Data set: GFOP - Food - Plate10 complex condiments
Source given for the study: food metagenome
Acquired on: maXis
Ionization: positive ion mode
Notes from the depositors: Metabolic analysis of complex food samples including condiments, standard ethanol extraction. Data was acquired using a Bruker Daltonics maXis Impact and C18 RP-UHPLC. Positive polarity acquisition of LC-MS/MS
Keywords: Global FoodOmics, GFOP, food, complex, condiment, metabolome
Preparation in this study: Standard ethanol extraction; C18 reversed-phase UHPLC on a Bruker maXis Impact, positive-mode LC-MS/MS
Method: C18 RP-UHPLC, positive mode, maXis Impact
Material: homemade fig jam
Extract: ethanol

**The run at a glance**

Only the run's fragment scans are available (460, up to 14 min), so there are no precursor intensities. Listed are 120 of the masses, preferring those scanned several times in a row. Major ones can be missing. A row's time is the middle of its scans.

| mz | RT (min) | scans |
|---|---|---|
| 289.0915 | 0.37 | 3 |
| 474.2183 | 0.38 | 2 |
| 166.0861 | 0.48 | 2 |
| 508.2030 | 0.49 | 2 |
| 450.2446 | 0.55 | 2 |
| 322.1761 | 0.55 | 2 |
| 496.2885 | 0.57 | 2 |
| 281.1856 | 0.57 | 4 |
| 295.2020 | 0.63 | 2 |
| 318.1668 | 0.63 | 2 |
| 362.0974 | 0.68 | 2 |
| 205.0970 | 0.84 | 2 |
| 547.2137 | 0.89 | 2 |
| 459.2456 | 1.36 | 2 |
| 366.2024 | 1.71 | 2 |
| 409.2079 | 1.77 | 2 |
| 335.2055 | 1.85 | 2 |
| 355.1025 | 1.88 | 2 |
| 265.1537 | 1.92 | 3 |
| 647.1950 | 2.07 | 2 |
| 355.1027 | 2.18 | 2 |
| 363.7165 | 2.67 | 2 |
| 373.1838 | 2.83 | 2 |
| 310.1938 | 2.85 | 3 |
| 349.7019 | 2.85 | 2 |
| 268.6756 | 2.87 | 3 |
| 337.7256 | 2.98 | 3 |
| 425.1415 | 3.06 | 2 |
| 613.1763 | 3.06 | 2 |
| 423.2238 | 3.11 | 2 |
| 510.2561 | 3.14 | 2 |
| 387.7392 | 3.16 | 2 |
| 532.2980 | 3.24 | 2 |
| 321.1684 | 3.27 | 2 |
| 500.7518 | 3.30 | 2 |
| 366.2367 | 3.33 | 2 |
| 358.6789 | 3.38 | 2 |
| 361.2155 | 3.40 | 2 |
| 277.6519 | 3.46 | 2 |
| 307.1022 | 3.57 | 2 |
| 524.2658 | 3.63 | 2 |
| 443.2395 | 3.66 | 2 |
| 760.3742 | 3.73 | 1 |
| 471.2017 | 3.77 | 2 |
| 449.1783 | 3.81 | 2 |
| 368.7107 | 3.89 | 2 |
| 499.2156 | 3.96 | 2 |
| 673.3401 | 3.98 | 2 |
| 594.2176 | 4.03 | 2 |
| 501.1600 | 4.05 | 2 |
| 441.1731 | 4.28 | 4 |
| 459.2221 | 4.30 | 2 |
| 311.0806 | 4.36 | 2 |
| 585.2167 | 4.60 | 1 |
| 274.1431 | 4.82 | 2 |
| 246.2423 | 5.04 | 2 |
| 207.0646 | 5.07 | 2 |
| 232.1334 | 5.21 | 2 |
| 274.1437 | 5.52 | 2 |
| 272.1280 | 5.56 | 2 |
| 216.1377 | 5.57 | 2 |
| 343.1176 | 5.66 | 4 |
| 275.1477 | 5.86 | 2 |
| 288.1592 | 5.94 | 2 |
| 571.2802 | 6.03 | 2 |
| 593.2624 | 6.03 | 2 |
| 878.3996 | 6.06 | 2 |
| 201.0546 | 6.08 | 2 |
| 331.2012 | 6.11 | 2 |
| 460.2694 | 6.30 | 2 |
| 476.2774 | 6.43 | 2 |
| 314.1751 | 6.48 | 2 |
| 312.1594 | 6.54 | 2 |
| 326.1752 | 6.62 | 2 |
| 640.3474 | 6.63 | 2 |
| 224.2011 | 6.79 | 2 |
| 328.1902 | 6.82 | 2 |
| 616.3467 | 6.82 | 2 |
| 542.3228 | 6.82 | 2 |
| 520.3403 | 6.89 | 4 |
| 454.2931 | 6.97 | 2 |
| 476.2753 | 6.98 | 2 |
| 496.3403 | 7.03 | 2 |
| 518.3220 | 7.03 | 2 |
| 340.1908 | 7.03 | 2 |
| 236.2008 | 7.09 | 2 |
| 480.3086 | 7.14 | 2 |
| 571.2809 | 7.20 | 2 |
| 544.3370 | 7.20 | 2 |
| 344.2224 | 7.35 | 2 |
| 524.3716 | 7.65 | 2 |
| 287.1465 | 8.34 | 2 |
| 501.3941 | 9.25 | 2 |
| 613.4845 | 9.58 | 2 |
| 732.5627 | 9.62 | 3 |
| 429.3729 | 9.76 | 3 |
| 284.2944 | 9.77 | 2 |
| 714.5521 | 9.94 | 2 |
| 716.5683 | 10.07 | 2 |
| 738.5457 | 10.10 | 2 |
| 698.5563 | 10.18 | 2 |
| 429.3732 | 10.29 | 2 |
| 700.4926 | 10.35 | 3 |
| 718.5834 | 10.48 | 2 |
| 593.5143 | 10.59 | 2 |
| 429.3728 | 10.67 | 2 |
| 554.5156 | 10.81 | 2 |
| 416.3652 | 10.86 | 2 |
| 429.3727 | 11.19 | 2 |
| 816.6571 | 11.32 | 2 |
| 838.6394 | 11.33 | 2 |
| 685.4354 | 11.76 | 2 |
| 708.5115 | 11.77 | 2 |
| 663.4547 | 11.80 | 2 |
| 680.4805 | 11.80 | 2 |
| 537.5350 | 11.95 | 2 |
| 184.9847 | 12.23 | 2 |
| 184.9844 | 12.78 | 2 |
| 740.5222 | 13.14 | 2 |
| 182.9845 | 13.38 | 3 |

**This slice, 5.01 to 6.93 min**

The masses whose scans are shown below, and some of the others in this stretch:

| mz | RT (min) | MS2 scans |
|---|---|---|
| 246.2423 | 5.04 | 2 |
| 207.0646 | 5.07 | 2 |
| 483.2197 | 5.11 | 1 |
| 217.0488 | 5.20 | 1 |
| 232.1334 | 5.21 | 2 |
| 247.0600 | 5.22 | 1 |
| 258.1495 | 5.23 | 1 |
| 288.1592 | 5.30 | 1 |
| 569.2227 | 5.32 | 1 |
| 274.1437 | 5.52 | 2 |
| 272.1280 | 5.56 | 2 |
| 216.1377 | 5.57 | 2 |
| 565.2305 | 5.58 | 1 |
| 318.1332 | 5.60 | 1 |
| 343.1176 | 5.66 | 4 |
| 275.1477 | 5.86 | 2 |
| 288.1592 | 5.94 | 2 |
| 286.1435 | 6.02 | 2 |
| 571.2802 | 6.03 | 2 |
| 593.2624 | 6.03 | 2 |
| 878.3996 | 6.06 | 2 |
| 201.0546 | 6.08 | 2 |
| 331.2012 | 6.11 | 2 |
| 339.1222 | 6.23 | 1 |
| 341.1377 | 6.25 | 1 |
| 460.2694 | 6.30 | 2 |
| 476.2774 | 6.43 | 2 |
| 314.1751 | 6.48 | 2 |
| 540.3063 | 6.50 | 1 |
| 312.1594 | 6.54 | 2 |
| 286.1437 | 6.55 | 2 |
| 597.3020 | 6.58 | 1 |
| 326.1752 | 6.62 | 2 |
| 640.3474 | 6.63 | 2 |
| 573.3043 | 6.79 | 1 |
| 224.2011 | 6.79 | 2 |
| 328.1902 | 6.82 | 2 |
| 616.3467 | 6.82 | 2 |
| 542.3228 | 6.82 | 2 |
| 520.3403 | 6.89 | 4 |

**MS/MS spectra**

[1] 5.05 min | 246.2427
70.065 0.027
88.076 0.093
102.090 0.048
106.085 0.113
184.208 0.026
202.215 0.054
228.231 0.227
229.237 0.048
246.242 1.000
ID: The ion is C14H32NO2+. (p = 1.00). Likely class: Fatty Acyls.
Annotated peaks:
- 202.215 C12H28NO+ (loss of C2H4O)
- 228.231 C14H30NO+ (loss of H2O)
- 246.242 C14H32NO2+ (precursor)

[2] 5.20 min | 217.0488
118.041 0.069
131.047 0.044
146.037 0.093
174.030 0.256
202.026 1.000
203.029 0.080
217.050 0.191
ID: Likely Bergapten, COc1c2ccoc2cc2oc(=O)ccc12 or a close isomer (C12H8O4, [M+H]+). (p = 0.75). Likely class: Coumarins and derivatives.
Annotated peaks:
- 202.026 C11H6O4+•
- 217.050 C12H9O4+ (precursor)
Chance of each structure for C12H8O4 [M+H]+:
- 46% Bergapten, COc1c2ccoc2cc2oc(=O)ccc12
- 6% methoxsalen, COc1c2occc2cc2ccc(=O)oc12
- 6% 4-methoxyfuro[2,3-f]chromen-7-one, COc1cc2oc(=O)ccc2c2occc12
- 42% not listed

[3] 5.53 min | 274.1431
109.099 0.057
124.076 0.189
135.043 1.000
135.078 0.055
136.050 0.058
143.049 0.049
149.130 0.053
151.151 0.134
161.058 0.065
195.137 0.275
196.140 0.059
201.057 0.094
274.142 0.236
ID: [M+H]+ of C16H19NO3; best candidate, uncertain: Piperamide-C5:1, O=C(C=CCCc1ccc2c(c1)OCO2)N1CCCC1. (p = 0.67). Likely class: Benzodioxoles.
Annotated peaks:
- 124.076 C7H10NO+
- 135.043 C8H7O2+
- 143.049 C10H7O+
- 161.058 C10H9O2+
- 274.142 C16H20NO3+ (precursor)
Chance of each structure for C16H19NO3 [M+H]+:
- 67% Piperamide-C5:1, O=C(C=CCCc1ccc2c(c1)OCO2)N1CCCC1
- 33% not listed

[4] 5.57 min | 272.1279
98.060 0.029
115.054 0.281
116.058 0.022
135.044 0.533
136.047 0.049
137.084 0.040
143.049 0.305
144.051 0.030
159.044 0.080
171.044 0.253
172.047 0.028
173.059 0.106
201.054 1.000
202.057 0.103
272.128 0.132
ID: Piperyline, C16H17NO3, [M+H]+, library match (level 2). SMILES c1cc(C=CC=CC(=O)N2CCCC2)cc2c1OCO2. (Benzodioxoles).
Annotated peaks:
- 98.060 C5H8NO+
- 115.054 C9H7+
- 135.044 C8H7O2+
- 143.049 C10H7O+
- 159.044 C10H7O2+
- 171.044 C11H7O2+
- 173.059 C11H9O2+ (loss of C5H9NO)
- 201.054 C12H9O3+ (loss of C4H9N)
- 272.128 C16H18NO3+ (precursor)

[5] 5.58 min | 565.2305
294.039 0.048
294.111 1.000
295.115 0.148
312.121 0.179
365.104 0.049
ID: Appears at about the same time as scan 4, and the two masses fit one molecule, C16H17NO3, as [M+H]+ there and [2M+Na]+ here. That would make the ion C32H34N2NaO6+.

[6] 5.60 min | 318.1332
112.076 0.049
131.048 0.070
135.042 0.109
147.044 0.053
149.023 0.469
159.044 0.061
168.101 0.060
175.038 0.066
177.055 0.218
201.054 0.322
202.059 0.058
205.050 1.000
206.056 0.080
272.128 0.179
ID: [M+H]+ of C17H19NO5; best candidate, uncertain: Piperodione, O=C(CCC(=O)c1ccc2c(c1)OCO2)C(=O)N1CCCCC1. (p = 0.56).
Annotated peaks:
- 112.076 C6H10NO+
- 131.048 C9H7O+
- 147.044 C9H7O2+
- 149.023 C8H5O3+
- 159.044 C10H7O2+
- 168.101 C9H14NO2+
- 175.038 C10H7O3+
- 177.055 C10H9O3+
- 201.054 C12H9O3+
- 205.050 C11H9O4+
- 272.128 C16H18NO3+ (loss of CH2O2)
Chance of each structure for C17H19NO5 [M+H]+:
- 56% Piperodione, O=C(CCC(=O)c1ccc2c(c1)OCO2)C(=O)N1CCCCC1
- 3% CC(C)C(NC(=O)C=CC=Cc1ccc2c(c1)OCO2)C(=O)O
- 41% not listed

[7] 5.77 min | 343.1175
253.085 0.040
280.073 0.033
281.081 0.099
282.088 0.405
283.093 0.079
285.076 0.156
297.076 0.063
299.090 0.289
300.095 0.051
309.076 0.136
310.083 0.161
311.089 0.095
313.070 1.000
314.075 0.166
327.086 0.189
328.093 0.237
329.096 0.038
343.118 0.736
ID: [M+H]+ of Scutellarein tetramethyl ether (C19H18O6); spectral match. COc1ccc(-c2cc(=O)c3c(OC)c(OC)c(OC)cc3o2)cc1. Class: Phenylpropanoids and polyketides > Flavonoids.
Annotated peaks:
- 253.085 C16H13O3+ (loss of C3H6O3)
- 281.081 C17H13O4+ (loss of C2H6O2)
- 282.088 C17H14O4+•
- 285.076 C16H13O5+ (loss of C3H6O)
- 297.076 C17H13O5+ (loss of C2H6O)
- 299.090 C17H15O5+ (loss of C2H4O)
- 309.076 C18H13O5+
- 310.083 C18H14O5+•
- 311.089 C18H15O5+ (loss of CH4O)
- 313.070 C17H13O6+ (loss of C2H6)
- 327.086 C18H15O6+ (loss of CH4)
- 328.093 C18H16O6+•
- 343.118 C19H19O6+ (precursor)

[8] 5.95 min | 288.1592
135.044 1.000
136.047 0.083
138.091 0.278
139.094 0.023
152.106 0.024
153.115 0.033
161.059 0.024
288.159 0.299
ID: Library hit: Piperanine; C17H21NO3; [M+H]+; O=C(C=CCCc1ccc2c(c1)OCO2)N1CCCCC1. Class: Benzodioxoles.
Annotated peaks:
- 135.044 C8H7O2+ methylenedioxybenzyl or methoxybenzoyl
- 138.091 C8H12NO+
- 152.106 C9H14NO+
- 161.059 C10H9O2+
- 288.159 C17H22NO3+ (precursor)

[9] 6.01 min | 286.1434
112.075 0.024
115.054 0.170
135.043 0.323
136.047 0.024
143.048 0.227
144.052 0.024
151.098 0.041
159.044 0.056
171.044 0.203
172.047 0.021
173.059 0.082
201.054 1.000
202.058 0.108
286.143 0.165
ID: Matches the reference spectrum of Piperine. Formula C17H19NO3, ion [M+H]+, structure O=C(C=CC=Cc1ccc2c(c1)OCO2)N1CCCCC1. Class: Alkaloids and derivatives.
Annotated peaks:
- 112.075 C6H10NO+
- 115.054 C9H7+
- 135.043 C8H7O2+
- 143.048 C10H7O+
- 159.044 C10H7O2+
- 171.044 C11H7O2+
- 173.059 C11H9O2+
- 201.054 C12H9O3+ (loss of C5H11N)
- 286.143 C17H20NO3+ (precursor)

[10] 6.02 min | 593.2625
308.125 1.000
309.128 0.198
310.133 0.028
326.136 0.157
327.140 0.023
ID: The ion is C34H38N2NaO6+. (p = 0.96).
Annotated peaks:
- 308.125 C17H19NNaO3+
- 326.136 C17H21NNaO4+

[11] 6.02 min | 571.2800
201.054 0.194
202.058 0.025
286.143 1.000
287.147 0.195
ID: The ion is C34H39N2O6+. (p = 1.00). Likely class: Benzodioxoles.
Annotated peaks:
- 201.054 C12H9O3+
- 286.143 C17H20NO3+

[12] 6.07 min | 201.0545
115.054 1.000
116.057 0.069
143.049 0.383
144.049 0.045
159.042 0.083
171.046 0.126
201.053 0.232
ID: The ion is C12H9O3+. (p = 1.00). Likely class: Benzodioxoles.
Annotated peaks:
- 115.054 C9H7+ (loss of C3H2O3)
- 143.049 C10H7O+ (loss of C2H2O2)
- 201.053 C12H9O3+ (precursor)

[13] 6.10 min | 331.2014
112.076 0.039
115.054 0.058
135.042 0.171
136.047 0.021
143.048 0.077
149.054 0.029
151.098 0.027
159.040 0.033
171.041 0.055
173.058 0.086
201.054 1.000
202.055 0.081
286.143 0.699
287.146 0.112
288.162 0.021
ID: Ion C19H27N2O3+, likely [M+H]+ of C19H26N2O3; structure open. (p = 0.99). Likely class: Benzodioxoles.
Annotated peaks:
- 115.054 C9H7+
- 143.048 C10H7O+
- 173.058 C11H9O2+
- 201.054 C12H9O3+
- 286.143 C17H20NO3+ (loss of C2H7N)

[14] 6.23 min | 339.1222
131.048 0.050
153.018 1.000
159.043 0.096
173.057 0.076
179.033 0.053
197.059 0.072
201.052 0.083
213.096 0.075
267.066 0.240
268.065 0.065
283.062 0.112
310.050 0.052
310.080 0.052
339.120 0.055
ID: The ion is C20H19O5+. (p = 0.98).
Annotated peaks:
- 131.048 C9H7O+
- 153.018 C7H5O4+
- 159.043 C10H7O2+
- 179.033 C9H7O4+
- 197.059 C13H9O2+
- 267.066 C16H11O4+ (loss of C4H8O)
- 339.120 C20H19O5+ (precursor)
Chance of each structure for C20H18O5 [M+H]+:
- 13% Abyssinoflavone v, CC1(C)C=Cc2cc(C3CC(=O)c4c(O)cc(O)cc4O3)ccc2O1
- 87% not listed

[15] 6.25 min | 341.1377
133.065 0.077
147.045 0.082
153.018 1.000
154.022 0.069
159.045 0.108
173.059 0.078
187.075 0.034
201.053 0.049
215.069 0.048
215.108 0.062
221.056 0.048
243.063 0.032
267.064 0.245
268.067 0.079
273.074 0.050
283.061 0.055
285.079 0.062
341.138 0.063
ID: Likely CC(C)=CCc1cc(C2CC(=O)c3c(O)cc(O)cc3O2)ccc1O or a close isomer (C20H20O5, [M+H]+). (p = 0.75).
Annotated peaks:
- 133.065 C9H9O+
- 153.018 C7H5O4+
- 173.059 C11H9O2+
- 215.069 C13H11O3+
- 267.064 C16H11O4+ (loss of C4H10O)
- 273.074 C15H13O5+ (loss of C5H8)
- 283.061 C16H11O5+ (loss of C4H10)
- 341.138 C20H21O5+ (precursor)
Chance of each structure for C20H20O5 [M+H]+:
- 15% CC(C)=CCc1cc(C2CC(=O)c3c(O)cc(O)cc3O2)ccc1O
- 85% not listed

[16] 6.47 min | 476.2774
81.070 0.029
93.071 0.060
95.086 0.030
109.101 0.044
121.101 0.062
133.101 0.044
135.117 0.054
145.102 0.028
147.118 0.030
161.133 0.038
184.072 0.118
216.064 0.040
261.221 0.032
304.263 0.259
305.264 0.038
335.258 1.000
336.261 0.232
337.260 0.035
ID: The ion is C23H43NO7P+. (p = 1.00). Likely class: Glycerophospholipids.
Annotated peaks:
- 109.101 C8H13+
- 121.101 C9H13+
- 133.101 C10H13+
- 135.117 C10H15+
- 184.072 C5H15NO4P+
- 216.064 C5H15NO6P+
- 304.263 C20H34NO+
- 335.258 C21H35O3+

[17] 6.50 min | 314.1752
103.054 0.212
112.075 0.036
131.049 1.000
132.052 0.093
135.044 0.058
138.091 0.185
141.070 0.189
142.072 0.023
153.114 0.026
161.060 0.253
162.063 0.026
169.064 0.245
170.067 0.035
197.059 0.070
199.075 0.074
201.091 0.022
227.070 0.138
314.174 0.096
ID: The ion is C19H24NO3+. (p = 1.00). Likely class: Benzodioxoles.
Annotated peaks:
- 103.054 C8H7+
- 131.049 C9H7O+
- 135.044 C8H7O2+
- 138.091 C8H12NO+
- 141.070 C11H9+
- 161.060 C10H9O2+
- 169.064 C12H9O+
- 197.059 C13H9O2+
- 199.075 C13H11O2+
- 227.070 C14H11O3+ (loss of C5H13N)
- 314.174 C19H24NO3+ (precursor)

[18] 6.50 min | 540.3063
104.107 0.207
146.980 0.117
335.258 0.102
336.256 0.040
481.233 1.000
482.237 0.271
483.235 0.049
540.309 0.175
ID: Ion C26H48NNaO7P+, likely [M+Na]+ of C26H48NO7P; structure open. (p = 0.96). Likely class: Glycerophospholipids.
Annotated peaks:
- 104.107 C5H14NO+
- 335.258 C21H35O3+
- 481.233 C23H39NaO7P+ (loss of C3H9N)
- 540.309 C26H48NNaO7P+ (precursor)

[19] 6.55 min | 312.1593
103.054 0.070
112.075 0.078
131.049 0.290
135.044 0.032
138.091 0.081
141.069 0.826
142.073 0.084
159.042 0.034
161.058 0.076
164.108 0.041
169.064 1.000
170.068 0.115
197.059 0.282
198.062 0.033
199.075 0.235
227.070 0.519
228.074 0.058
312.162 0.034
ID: The ion is C19H22NO3+. (p = 1.00). Likely class: Benzodioxoles.
Annotated peaks:
- 103.054 C8H7+
- 112.075 C6H10NO+
- 131.049 C9H7O+
- 138.091 C8H12NO+
- 141.069 C11H9+
- 169.064 C12H9O+
- 197.059 C13H9O2+
- 199.075 C13H11O2+
- 227.070 C14H11O3+ (loss of C5H11N)
- 312.162 C19H22NO3+ (precursor)

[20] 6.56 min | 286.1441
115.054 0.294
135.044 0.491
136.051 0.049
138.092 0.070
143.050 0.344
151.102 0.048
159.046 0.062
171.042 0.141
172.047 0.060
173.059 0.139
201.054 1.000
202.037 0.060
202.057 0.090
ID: Piperine, C17H19NO3, [M+H]+, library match (level 2). SMILES O=C(C=CC=Cc1ccc2c(c1)OCO2)N1CCCCC1. (Alkaloids and derivatives).
Annotated peaks:
- 115.054 C9H7+
- 135.044 C8H7O2+
- 143.050 C10H7O+
- 173.059 C11H9O2+
- 201.054 C12H9O3+ (loss of C5H11N)

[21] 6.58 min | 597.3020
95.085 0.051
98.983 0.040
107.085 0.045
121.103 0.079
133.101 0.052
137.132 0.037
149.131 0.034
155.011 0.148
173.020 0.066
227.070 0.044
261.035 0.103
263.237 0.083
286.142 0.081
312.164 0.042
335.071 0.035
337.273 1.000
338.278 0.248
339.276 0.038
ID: Tentatively the lipid LPI 18:2 (C27H49O12P, [M+H]+). (p = 0.66).
Annotated peaks:
- 95.085 C7H11+
- 107.085 C8H11+
- 133.101 C10H13+
- 155.011 C3H8O5P+
- 173.020 C3H10O6P+
- 227.070 C14H11O3+
- 263.237 C18H31O+
- 337.273 C21H37O3+

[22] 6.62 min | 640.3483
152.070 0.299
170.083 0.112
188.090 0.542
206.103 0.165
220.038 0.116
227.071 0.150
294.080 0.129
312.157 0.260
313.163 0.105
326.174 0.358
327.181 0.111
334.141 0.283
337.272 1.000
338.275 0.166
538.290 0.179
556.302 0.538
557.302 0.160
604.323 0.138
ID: Ion C29H55NO12P+, likely [M+H]+ of C29H54NO12P; structure open. (p = 0.97). Likely class: Glycerophospholipids.
Annotated peaks:
- 152.070 C8H10NO2+
- 188.090 C8H14NO4+
- 206.103 C8H16NO5+
- 227.071 C14H11O3+
- 326.174 C20H24NO3+
- 327.181 C17H27O6+
- 337.272 C21H37O3+
- 538.290 C28H45NO7P+
- 556.302 C28H47NO8P+
- 604.323 C29H51NO10P+ (loss of 2 H2O)
Chance of each structure for C29H54NO12P [M+H]+:
- 30% CCCCCC=CCC=CCCCCCCCC(=O)OCC(O)COP(=O)(O)OCCNCC1(O)OCC(O)C(O)C1O
- 23% CCCCCC=CCC=CCCCCCCCC(=O)OC(CO)COP(=O)(O)OCCNCC1(O)OCC(O)C(O)C1O
- 14% Hexosyl LPE 18:2, CCCCCC=CCC=CCCCCCCCC(=O)OC(CO)COP(=O)(O)OCCNC1OC(CO)C(O)C(O)C1O
- 33% not listed

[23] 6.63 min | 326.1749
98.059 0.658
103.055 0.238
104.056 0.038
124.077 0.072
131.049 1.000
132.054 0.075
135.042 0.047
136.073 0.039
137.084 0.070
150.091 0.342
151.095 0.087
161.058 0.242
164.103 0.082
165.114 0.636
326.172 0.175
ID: [M+H]+ of C20H23NO3; best candidate, uncertain: O=C(C=CC=CCCC=Cc1ccc2c(c1)OCO2)N1CCCC1. (p = 0.70). Likely class: Benzodioxoles.
Annotated peaks:
- 98.059 C5H8NO+
- 103.055 C8H7+
- 131.049 C9H7O+
- 150.091 C9H12NO+
- 161.058 C10H9O2+
- 165.114 C10H15NO+•
- 326.172 C20H24NO3+ (precursor)
Chance of each structure for C20H23NO3 [M+H]+:
- 70% O=C(C=CC=CCCC=Cc1ccc2c(c1)OCO2)N1CCCC1
- 30% not listed

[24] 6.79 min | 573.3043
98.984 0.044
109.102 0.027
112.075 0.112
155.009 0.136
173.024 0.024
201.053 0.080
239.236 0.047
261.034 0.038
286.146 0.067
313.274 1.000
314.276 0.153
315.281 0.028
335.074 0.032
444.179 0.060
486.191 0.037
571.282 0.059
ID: Likely the lipid LPI 16:0 (C25H49O12P, [M+H]+). (p = 0.87).
Annotated peaks:
- 98.984 H4O4P+
- 155.009 C3H8O5P+
- 201.053 C12H9O3+
- 239.236 C16H31O+
- 313.274 C19H37O3+

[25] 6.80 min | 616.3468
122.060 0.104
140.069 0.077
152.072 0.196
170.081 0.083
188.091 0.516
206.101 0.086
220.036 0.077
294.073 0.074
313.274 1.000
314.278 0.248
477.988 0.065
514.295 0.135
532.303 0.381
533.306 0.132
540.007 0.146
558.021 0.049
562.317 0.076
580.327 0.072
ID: Ion C27H55NO12P+, likely [M+H]+ of C27H54NO12P; structure open. (p = 0.91). Likely class: Glycerophospholipids.
Annotated peaks:
- 122.060 C7H8NO+
- 140.069 C7H10NO2+
- 170.081 C8H12NO3+
- 188.091 C8H14NO4+
- 206.101 C8H16NO5+
- 220.036 C7H11NO5P+
- 294.073 C10H17NO7P+
- 313.274 C19H37O3+
- 532.303 C26H47NO8P+
Chance of each structure for C27H54NO12P [M+H]+:
- 41% CCCCCCCCCCCCCCCC(=O)OCC(O)COP(=O)(O)OCCNCC1(O)OCC(O)C(O)C1O
- 13% CCCCCCCCCCCCCCCC(=O)OC(CO)COP(=O)(O)OCCNCC1(O)OCC(O)C(O)C1O
- 46% not listed

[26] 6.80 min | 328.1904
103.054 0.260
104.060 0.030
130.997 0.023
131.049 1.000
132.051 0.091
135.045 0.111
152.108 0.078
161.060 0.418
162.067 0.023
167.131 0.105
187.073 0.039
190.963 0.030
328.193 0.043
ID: The ion is C20H26NO3+. (p = 0.98). Likely class: Benzodioxoles. This scan alone may not settle the call.
Annotated peaks:
- 103.054 C8H7+
- 131.049 C9H7O+
- 328.193 C20H26NO3+ (precursor)

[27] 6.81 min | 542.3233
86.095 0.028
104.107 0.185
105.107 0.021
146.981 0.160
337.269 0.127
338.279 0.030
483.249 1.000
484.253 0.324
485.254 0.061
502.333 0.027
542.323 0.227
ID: Ion C26H50NNaO7P+, likely [M+Na]+ of C26H50NO7P; structure open. (p = 0.99). Likely class: Glycerophospholipids.
Annotated peaks:
- 104.107 C5H14NO+
- 146.981 C2H5NaO4P+
- 337.269 C19H38NaO3+
- 483.249 C23H41NaO7P+ (loss of C3H9N)
- 542.323 C26H50NNaO7P+ (precursor)

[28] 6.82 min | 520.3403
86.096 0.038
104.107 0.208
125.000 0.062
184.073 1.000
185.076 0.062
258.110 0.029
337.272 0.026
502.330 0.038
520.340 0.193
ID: Comes out with scan 27, and together they fit one molecule, C26H50NO7P, as [M+Na]+ there and [M+H]+ here. lysophosphatidylcholine; LPC 18:2; C26H50NO7P; [M+H]+.
Annotated peaks:
- 104.107 C5H14NO+
- 125.000 C2H6O4P+
- 184.073 C5H15NO4P+
- 520.340 C26H51NO7P+ (precursor)

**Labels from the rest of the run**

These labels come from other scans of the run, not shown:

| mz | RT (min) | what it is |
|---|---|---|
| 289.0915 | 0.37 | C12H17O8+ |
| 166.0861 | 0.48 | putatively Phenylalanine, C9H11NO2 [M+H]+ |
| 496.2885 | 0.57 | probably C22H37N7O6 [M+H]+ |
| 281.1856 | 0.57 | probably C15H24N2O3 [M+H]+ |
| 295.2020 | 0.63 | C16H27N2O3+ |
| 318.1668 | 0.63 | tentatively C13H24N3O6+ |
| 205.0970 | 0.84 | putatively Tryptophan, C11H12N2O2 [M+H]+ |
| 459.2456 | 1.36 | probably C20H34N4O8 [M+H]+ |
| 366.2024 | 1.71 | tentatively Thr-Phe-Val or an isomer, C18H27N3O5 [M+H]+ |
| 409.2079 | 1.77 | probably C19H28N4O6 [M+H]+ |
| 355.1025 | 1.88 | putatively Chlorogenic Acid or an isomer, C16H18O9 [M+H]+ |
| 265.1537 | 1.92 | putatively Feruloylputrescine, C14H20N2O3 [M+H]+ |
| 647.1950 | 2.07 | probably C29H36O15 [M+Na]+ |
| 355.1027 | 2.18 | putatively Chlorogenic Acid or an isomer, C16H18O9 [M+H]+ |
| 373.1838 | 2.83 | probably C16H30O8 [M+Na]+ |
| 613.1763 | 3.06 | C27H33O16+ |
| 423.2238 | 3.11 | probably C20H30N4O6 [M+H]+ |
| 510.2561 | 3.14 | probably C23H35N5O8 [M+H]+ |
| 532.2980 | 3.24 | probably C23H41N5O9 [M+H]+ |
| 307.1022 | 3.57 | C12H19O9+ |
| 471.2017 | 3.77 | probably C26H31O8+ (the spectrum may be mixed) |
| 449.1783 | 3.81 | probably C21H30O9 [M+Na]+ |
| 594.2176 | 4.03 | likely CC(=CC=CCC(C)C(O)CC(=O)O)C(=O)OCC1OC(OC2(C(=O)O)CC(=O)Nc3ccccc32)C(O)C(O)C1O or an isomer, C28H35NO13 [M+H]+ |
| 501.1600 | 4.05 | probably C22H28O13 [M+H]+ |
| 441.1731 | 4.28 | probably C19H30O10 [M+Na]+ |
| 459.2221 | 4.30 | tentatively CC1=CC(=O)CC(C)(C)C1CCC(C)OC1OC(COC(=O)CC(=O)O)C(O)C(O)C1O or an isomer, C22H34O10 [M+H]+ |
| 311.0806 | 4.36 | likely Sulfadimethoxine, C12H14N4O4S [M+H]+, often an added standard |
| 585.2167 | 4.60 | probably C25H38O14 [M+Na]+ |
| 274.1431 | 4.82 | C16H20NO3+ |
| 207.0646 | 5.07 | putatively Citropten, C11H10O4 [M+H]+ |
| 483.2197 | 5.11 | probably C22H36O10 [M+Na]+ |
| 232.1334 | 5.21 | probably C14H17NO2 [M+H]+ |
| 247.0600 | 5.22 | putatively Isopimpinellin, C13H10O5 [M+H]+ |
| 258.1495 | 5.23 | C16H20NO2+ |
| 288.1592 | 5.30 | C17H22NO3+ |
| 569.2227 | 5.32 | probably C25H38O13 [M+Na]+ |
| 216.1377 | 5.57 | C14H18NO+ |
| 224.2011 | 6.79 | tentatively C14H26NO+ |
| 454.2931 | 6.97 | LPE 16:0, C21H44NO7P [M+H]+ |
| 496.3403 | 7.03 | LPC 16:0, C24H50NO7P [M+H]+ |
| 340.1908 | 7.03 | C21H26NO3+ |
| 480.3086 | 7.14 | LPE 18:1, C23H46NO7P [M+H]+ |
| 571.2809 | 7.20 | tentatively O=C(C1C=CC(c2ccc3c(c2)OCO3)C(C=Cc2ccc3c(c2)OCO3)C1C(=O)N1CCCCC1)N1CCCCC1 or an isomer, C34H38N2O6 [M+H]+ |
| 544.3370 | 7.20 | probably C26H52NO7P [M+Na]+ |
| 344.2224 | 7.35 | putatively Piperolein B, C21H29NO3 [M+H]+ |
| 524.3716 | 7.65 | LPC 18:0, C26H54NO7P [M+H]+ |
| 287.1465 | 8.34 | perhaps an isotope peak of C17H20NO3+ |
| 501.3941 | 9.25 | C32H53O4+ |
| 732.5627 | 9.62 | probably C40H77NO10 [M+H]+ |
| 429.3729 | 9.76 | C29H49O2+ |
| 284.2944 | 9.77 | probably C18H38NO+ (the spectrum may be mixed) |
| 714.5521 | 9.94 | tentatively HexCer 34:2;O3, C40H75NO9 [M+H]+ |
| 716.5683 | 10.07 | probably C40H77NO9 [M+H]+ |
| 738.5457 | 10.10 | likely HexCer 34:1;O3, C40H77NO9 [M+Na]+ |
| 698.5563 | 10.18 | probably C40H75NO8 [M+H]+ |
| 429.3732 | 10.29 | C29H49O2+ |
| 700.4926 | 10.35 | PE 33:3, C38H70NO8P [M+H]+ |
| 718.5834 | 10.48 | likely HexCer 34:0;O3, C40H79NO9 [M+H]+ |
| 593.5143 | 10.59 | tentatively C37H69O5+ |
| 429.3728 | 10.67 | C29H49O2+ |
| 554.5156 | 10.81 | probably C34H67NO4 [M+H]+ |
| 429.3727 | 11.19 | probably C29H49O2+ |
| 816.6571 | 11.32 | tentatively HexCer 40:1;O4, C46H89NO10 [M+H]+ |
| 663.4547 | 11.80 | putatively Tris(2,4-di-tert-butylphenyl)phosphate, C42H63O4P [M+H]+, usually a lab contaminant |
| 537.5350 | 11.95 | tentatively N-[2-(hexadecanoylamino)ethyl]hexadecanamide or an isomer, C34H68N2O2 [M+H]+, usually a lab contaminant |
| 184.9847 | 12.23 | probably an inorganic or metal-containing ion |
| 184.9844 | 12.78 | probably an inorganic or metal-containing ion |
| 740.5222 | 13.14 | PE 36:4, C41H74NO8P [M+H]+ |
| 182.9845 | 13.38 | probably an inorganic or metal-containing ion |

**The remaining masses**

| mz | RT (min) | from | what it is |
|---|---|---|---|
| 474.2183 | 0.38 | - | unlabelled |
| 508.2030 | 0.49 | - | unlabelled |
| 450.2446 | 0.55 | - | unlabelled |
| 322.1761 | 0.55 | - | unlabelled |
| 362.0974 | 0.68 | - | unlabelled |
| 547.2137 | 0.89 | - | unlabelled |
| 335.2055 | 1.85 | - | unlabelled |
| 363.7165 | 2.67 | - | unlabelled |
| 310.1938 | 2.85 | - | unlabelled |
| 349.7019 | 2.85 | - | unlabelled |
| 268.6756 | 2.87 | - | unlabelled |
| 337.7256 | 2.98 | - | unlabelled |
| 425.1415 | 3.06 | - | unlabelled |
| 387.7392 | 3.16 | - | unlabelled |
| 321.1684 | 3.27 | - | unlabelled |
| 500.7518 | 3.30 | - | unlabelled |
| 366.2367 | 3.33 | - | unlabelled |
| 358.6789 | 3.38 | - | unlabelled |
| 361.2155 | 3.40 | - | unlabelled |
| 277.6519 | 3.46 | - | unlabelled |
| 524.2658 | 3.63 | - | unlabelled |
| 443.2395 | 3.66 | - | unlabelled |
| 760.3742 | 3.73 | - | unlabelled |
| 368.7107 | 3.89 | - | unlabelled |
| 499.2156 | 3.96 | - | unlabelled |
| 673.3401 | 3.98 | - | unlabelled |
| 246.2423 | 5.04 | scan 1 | C14H32NO2+ |
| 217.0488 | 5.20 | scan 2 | likely Bergapten or an isomer, C12H8O4 [M+H]+ |
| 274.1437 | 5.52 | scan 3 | tentatively Piperamide-C5:1, C16H19NO3 [M+H]+ |
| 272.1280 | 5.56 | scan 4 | putatively Piperyline, C16H17NO3 [M+H]+ |
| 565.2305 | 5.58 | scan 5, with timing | probably [2M+Na]+ of the molecule that gives 272.1280 (putatively Piperyline) |
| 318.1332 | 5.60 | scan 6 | tentatively Piperodione, C17H19NO5 [M+H]+ |
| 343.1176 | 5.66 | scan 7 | putatively Scutellarein tetramethyl ether, C19H18O6 [M+H]+ |
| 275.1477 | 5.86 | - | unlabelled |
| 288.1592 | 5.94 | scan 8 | putatively Piperanine, C17H21NO3 [M+H]+ |
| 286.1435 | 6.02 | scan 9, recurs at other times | putatively Piperine, C17H19NO3 [M+H]+ (perhaps background, or a peak's tail) |
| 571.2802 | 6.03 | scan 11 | C34H39N2O6+ |
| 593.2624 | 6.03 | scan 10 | C34H38N2NaO6+ |
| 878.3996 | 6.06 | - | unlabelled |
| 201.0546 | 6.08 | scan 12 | C12H9O3+ |
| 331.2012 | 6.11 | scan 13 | probably C19H26N2O3 [M+H]+ |
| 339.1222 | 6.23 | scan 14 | C20H19O5+ |
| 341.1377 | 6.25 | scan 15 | likely CC(C)=CCc1cc(C2CC(=O)c3c(O)cc(O)cc3O2)ccc1O or an isomer, C20H20O5 [M+H]+ |
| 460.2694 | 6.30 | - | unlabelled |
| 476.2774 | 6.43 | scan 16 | C23H43NO7P+ |
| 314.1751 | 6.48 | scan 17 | C19H24NO3+ |
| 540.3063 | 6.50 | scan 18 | probably C26H48NO7P [M+Na]+ |
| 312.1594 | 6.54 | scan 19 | C19H22NO3+ |
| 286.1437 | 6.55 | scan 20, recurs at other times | putatively Piperine, C17H19NO3 [M+H]+ (perhaps background, or a peak's tail) |
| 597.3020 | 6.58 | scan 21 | tentatively LPI 18:2, C27H49O12P [M+H]+ |
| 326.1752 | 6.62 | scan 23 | tentatively O=C(C=CC=CCCC=Cc1ccc2c(c1)OCO2)N1CCCC1, C20H23NO3 [M+H]+ |
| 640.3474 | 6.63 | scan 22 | probably C29H54NO12P [M+H]+ |
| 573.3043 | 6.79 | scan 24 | likely LPI 16:0, C25H49O12P [M+H]+ |
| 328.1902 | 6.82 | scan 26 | probably C20H26NO3+ |
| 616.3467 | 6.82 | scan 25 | probably C27H54NO12P [M+H]+ |
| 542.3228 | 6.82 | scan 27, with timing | probably [M+Na]+ of the molecule that gives 520.3403 (LPC 18:2) |
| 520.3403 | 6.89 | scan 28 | LPC 18:2, C26H50NO7P [M+H]+ |
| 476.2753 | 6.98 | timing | probably [M+Na]+ of the molecule that gives 454.2931 (LPE 16:0) |
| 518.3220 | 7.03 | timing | probably [M+Na]+ of the molecule that gives 496.3403 (LPC 16:0) |
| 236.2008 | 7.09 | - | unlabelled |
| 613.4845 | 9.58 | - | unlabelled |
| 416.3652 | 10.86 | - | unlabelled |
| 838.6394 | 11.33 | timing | probably [M+Na]+ of the molecule that gives 816.6571 (tentatively HexCer 40:1;O4) |
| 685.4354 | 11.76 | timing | probably [M+Na]+ of the molecule that gives 663.4547 (putatively Tris(2,4-di-tert-butylphenyl)phosphate), usually a lab contaminant |
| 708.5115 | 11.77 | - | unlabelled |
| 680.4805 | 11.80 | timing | probably [M+NH4]+ of the molecule that gives 663.4547 (putatively Tris(2,4-di-tert-butylphenyl)phosphate), usually a lab contaminant |

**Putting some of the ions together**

- At 5.56 min, 2 masses probably come from one molecule, putatively Piperyline (C16H17NO3): 272.1280 [M+H]+ and 565.2305 [2M+Na]+.
- At 6.89 min, 2 masses probably come from one molecule, LPC 18:2 (C26H50NO7P): 520.3403 [M+H]+ and 542.3228 [M+Na]+.
- At 6.97 min, 2 masses probably come from one molecule, LPE 16:0 (C21H44NO7P): 454.2931 [M+H]+ and 476.2753 [M+Na]+.
- At 7.03 min, 2 masses probably come from one molecule, LPC 16:0 (C24H50NO7P): 496.3403 [M+H]+ and 518.3220 [M+Na]+.
- At 11.32 min, 2 masses probably come from one molecule, tentatively HexCer 40:1;O4 (C46H89NO10): 816.6571 [M+H]+ and 838.6394 [M+Na]+.
- At 11.80 min, 3 masses probably come from one molecule, putatively Tris(2,4-di-tert-butylphenyl)phosphate (C42H63O4P), usually a lab contaminant: 663.4547 [M+H]+, 685.4354 [M+Na]+ and 680.4805 [M+NH4]+.